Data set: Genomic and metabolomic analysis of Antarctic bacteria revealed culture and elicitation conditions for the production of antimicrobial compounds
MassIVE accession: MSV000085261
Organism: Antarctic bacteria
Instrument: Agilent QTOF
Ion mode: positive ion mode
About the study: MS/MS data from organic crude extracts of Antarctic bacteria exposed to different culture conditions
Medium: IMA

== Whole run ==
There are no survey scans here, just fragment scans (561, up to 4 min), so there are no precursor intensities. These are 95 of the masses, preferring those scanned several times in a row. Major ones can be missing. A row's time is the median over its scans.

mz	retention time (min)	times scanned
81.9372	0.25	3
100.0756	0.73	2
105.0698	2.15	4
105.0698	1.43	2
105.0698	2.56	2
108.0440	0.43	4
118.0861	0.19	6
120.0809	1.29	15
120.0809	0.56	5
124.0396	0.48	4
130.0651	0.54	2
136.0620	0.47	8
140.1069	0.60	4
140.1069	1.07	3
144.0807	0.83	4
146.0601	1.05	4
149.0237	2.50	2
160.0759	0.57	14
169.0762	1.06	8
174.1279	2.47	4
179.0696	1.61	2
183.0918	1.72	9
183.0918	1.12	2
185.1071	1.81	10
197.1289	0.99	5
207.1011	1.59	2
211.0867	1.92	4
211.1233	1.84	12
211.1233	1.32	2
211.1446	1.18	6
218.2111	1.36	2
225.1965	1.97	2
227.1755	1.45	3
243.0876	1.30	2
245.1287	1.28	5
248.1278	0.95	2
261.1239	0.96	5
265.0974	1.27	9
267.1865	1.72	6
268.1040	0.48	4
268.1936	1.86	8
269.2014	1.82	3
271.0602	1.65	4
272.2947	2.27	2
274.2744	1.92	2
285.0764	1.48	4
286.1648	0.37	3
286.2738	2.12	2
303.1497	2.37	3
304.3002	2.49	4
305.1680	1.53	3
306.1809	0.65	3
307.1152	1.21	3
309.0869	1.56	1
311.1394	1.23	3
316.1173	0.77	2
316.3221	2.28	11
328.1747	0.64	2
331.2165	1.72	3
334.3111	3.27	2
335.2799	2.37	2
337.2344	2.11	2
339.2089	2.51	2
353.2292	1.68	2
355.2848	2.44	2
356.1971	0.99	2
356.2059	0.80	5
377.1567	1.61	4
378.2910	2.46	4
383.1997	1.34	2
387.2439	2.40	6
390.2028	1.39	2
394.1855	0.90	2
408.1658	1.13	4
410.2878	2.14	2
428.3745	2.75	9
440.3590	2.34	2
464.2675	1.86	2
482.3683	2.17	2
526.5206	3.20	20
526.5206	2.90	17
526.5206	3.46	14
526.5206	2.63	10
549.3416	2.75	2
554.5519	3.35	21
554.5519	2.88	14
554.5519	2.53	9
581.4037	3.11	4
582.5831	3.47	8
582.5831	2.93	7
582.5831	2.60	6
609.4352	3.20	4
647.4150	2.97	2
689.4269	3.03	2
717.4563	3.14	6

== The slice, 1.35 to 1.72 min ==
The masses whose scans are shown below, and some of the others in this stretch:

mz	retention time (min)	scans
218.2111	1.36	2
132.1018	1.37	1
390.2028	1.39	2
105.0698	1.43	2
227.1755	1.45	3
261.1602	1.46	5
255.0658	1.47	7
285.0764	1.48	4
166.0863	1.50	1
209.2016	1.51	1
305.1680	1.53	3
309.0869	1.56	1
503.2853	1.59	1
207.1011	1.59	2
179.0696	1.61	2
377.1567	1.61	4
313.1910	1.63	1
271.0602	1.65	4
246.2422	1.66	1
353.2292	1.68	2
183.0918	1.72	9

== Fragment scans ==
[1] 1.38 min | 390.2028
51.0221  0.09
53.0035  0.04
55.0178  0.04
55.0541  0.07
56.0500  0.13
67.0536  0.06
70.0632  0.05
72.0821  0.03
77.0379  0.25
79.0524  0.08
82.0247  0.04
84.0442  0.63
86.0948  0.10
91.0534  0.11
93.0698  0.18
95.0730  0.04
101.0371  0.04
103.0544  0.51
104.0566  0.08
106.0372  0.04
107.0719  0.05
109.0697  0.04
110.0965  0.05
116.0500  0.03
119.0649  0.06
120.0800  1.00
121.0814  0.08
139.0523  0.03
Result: Low-mass fragments fit 103.0544 C8H7+, 93.0698 C7H9+, 86.0948 C5H12N+, 56.0500 C3H6N+, 55.0541 C4H7+. No confident formula. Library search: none.

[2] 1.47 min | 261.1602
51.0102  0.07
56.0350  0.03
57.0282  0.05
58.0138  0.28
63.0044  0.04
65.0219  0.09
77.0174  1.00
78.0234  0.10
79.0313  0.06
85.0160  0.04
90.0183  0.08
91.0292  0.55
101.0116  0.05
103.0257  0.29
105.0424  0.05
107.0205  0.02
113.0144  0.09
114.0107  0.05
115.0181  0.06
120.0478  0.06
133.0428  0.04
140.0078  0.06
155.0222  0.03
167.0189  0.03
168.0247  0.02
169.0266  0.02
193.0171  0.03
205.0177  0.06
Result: Best ion formula, uncertain: C15H21N2O2+. This scan alone may not settle the call. Some main peaks are unassigned, so the spectrum may be mixed.

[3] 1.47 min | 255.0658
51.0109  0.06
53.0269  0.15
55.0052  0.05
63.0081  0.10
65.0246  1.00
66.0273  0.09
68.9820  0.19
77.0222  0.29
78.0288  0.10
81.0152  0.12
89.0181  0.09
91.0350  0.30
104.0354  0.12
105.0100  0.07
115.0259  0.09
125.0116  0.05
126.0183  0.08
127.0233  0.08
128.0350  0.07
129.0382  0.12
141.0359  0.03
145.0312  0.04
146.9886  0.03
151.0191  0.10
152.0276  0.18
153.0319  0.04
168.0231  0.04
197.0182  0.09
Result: Best ion formula, uncertain: C15H11O4+. This scan alone may not settle the call.

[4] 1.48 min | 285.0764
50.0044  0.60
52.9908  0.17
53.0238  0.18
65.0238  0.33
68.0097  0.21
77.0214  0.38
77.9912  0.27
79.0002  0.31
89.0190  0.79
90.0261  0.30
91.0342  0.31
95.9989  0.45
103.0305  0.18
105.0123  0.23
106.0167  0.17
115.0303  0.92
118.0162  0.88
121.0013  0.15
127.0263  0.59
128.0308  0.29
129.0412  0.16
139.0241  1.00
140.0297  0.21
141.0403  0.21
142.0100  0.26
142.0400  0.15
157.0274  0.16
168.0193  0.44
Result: Best ion formula, uncertain: C16H13O5+. This scan alone may not settle the call. Some main peaks are unassigned, so the spectrum may be mixed.

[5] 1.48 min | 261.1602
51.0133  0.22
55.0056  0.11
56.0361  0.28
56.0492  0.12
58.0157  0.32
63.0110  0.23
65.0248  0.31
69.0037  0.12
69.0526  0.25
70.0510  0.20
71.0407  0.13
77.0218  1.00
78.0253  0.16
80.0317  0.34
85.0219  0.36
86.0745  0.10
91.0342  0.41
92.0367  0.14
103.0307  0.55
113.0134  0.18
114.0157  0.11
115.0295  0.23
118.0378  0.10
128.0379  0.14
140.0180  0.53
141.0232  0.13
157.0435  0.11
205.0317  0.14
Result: Best ion formula, uncertain: C15H21N2O2+. This scan alone may not settle the call. Some main peaks are unassigned, so the spectrum may be mixed.

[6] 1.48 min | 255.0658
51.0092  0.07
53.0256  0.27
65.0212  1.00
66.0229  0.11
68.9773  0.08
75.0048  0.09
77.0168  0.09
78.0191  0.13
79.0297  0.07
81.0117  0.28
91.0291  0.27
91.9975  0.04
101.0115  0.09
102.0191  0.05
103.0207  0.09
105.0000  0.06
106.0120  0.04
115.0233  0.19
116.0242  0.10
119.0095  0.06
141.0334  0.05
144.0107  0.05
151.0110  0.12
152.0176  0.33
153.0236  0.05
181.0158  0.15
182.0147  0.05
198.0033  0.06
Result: Best ion formula, uncertain: C15H11O4+. This scan alone may not settle the call. Some main peaks are unassigned, so the spectrum may be mixed.

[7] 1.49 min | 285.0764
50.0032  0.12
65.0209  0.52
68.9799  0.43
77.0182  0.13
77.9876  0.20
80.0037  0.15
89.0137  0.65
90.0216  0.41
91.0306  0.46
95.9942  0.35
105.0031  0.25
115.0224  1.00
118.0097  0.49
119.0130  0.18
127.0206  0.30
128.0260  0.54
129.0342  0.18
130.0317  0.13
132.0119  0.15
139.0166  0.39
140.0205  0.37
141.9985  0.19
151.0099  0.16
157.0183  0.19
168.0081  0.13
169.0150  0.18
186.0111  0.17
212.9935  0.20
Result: Best ion formula, uncertain: C16H13O5+. This scan alone may not settle the call. Some main peaks are unassigned, so the spectrum may be mixed.

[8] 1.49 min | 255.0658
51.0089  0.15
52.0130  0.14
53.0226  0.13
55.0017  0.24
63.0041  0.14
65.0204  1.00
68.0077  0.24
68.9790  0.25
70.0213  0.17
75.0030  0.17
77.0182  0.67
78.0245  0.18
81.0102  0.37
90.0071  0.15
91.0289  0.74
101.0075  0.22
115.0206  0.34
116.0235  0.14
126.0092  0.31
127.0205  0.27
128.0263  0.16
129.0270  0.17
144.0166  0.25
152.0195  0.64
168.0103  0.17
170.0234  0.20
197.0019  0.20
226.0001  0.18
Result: Best ion formula, uncertain: C15H11O4+. This scan alone may not settle the call. Some main peaks are unassigned, so the spectrum may be mixed.

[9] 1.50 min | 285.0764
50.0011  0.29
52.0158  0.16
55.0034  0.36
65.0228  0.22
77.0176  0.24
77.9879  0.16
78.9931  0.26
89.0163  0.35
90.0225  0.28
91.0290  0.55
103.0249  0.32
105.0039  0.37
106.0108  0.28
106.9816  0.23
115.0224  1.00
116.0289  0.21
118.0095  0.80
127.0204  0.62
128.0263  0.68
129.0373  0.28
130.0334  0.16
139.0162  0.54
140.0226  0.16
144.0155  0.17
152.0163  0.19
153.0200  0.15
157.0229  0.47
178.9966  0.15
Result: Composition C16H13O5+; not identified further. This scan alone may not settle the call. Some main peaks are unassigned, so the spectrum may be mixed.

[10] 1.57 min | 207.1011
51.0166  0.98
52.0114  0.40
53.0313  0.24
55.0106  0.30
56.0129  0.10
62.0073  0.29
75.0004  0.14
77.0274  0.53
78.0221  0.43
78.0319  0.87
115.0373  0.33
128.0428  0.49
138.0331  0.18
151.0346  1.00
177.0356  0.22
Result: Composition C12H15O3+; not identified further. This scan alone may not settle the call. Some main peaks are unassigned, so the spectrum may be mixed.

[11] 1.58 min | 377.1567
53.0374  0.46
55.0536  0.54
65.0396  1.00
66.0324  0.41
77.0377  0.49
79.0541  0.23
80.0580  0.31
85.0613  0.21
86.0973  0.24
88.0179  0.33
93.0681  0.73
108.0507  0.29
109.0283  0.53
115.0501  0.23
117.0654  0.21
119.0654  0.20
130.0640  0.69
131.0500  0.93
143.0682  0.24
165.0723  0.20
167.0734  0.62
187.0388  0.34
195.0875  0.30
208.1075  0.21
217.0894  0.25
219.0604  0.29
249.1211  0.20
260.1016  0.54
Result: Low-mass fragments fit 86.0973 C5H12N+, 79.0541 C6H7+, 65.0396 C5H5+, 55.0536 C4H7+. Commonly read as 86.0973 (leucine or isoleucine immonium), though other structures fit. No confident formula. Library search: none.

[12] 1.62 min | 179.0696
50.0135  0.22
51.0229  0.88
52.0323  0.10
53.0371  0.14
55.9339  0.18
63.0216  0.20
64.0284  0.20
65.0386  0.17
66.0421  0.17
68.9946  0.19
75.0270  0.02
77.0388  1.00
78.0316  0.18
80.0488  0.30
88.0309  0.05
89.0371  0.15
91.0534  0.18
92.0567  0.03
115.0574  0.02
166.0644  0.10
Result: Composition C10H11O3+; not identified further. Estimated probability 0.94.
Assigned peaks: 51.0229 C4H3+ (loss of C6H8O3); 53.0371 C4H5+ (loss of C6H6O3); 63.0216 C5H3+ (loss of C5H8O3); 65.0386 C5H5+ (loss of C5H6O3); 77.0388 C6H5+ (loss of C4H6O3); 89.0371 C7H5+ (loss of C3H6O3); 91.0534 C7H7+ (loss of C3H4O3)

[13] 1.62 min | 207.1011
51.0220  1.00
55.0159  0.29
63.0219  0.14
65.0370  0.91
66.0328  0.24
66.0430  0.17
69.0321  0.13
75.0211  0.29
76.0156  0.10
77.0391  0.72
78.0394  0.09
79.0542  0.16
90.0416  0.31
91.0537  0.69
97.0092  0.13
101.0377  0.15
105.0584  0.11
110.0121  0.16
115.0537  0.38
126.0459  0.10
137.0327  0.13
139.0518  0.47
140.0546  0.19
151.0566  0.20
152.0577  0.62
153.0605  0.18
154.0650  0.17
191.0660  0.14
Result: C12H15O3+; most likely C12H14O3 as [M+H]+. No structure assigned. Estimated probability 0.77.
Assigned peaks: 51.0220 C4H3+ (loss of C8H12O3); 63.0219 C5H3+ (loss of C7H12O3); 65.0370 C5H5+ (loss of C7H10O3); 69.0321 C4H5O+ (loss of C8H10O2); 77.0391 C6H5+ (loss of C6H10O3); 79.0542 C6H7+ (loss of C6H8O3); 91.0537 C7H7+ (loss of C5H8O3); 101.0377 C8H5+ (loss of C4H10O3); 115.0537 C9H7+ (loss of C3H8O3)

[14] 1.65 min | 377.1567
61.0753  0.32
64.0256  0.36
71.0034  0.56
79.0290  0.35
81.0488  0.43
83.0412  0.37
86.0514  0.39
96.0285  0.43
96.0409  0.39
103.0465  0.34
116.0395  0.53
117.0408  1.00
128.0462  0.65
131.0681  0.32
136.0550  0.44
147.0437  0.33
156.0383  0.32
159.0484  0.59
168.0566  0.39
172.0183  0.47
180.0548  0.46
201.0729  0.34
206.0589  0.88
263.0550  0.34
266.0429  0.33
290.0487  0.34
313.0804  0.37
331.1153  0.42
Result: Losses from the precursor: C2H6O to 331.1153. Low-mass fragments fit 61.0753 C2H9N2+. No confident formula. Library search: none.

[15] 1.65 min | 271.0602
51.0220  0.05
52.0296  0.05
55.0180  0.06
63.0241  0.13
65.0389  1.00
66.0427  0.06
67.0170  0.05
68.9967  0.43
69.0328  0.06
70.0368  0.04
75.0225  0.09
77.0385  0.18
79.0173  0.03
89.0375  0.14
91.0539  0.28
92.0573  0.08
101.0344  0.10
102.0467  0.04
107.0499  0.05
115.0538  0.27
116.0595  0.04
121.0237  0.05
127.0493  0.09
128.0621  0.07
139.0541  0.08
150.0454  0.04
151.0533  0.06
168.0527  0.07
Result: Composition C15H11O5+; not identified further. Estimated probability 1.00.
Assigned peaks: 51.0220 C4H3+; 55.0180 C3H3O+; 63.0241 C5H3+; 65.0389 C5H5+; 67.0170 C4H3O+; 68.9967 C3HO2+; 69.0328 C4H5O+; 77.0385 C6H5+ (loss of C9H6O5); 89.0375 C7H5+ (loss of C8H6O5); 91.0539 C7H7+ (loss of C8H4O5); 107.0499 C7H7O+ (loss of C8H4O4); 115.0538 C9H7+ (loss of C6H4O5); 139.0541 C11H7+ (loss of C4H4O5); 151.0533 C12H7+ (loss of C3H4O5)

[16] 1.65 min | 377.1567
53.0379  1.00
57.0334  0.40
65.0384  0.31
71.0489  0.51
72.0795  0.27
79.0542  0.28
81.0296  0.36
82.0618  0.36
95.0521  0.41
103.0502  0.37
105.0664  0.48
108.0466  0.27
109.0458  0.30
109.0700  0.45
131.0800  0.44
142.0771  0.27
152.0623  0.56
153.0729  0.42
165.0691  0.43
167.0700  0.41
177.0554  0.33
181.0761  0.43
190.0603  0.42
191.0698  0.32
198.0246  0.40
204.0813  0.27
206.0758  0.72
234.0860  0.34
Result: Low-mass fragments fit 131.0800 C5H11N2O2+, 79.0542 C6H7+, 72.0795 C4H10N+, 57.0334 C3H5O+. No confident formula. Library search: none.

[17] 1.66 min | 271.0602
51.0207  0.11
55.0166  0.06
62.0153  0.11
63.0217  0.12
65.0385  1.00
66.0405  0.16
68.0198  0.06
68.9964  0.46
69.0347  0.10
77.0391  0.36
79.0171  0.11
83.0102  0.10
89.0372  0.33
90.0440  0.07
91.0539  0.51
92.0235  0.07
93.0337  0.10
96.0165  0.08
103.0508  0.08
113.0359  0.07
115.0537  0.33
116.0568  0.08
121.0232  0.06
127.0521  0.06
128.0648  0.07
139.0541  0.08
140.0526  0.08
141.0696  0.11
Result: Composition C15H11O5+; not identified further. Estimated probability 1.00.
Assigned peaks: 55.0166 C3H3O+; 63.0217 C5H3+; 65.0385 C5H5+; 68.9964 C3HO2+; 69.0347 C4H5O+; 77.0391 C6H5+ (loss of C9H6O5); 79.0171 C5H3O+ (loss of C10H8O4); 89.0372 C7H5+ (loss of C8H6O5); 91.0539 C7H7+ (loss of C8H4O5); 93.0337 C6H5O+ (loss of C9H6O4); 115.0537 C9H7+ (loss of C6H4O5); 139.0541 C11H7+ (loss of C4H4O5); 141.0696 C11H9+ (loss of C4H2O5)

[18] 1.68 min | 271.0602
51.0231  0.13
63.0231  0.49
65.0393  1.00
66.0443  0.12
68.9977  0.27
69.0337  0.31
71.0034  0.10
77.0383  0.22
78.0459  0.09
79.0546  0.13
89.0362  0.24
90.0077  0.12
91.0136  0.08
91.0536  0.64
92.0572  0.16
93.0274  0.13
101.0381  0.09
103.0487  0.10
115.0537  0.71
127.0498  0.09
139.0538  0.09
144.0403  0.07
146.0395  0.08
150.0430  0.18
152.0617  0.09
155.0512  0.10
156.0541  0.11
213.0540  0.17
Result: Composition C15H11O5+; not identified further. Estimated probability 1.00.
Assigned peaks: 51.0231 C4H3+; 63.0231 C5H3+; 65.0393 C5H5+; 68.9977 C3HO2+; 69.0337 C4H5O+; 77.0383 C6H5+ (loss of C9H6O5); 91.0536 C7H7+ (loss of C8H4O5); 101.0381 C8H5+ (loss of C7H6O5); 115.0537 C9H7+ (loss of C6H4O5); 139.0538 C11H7+ (loss of C4H4O5); 213.0540 C13H9O3+ (loss of C2H2O2)

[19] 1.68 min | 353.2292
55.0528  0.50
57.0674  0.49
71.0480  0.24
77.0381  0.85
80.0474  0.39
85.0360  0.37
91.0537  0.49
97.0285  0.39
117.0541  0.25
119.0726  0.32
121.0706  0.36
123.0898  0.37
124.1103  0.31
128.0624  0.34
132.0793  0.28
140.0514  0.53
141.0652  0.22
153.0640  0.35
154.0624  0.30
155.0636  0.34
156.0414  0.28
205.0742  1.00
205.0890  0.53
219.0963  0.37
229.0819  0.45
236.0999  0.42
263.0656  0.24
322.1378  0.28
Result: Best ion formula, uncertain: C20H33O5+. This scan alone may not settle the call. Some main peaks are unassigned, so the spectrum may be mixed.

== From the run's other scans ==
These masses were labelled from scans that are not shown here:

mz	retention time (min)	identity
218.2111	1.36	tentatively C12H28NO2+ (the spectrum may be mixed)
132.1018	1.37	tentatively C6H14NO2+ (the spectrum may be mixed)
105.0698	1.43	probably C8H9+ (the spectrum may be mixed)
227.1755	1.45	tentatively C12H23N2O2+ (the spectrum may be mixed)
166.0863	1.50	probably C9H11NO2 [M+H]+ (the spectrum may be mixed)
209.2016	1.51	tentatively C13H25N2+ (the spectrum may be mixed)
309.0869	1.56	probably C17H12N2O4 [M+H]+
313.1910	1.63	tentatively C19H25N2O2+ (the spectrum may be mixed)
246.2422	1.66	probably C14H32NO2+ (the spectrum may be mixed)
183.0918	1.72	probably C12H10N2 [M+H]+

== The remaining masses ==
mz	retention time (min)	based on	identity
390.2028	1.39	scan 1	unknown
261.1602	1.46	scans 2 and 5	tentatively C15H21N2O2+ (the spectrum may be mixed)
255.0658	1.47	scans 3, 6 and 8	tentatively C15H11O4+
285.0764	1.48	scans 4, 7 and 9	tentatively C16H13O5+ (the spectrum may be mixed)
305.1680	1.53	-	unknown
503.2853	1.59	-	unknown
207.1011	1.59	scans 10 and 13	probably C12H14O3 [M+H]+
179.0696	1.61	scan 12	C10H11O3+
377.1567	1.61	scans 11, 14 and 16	unknown
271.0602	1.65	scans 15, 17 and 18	C15H11O5+
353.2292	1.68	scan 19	tentatively C20H33O5+ (the spectrum may be mixed)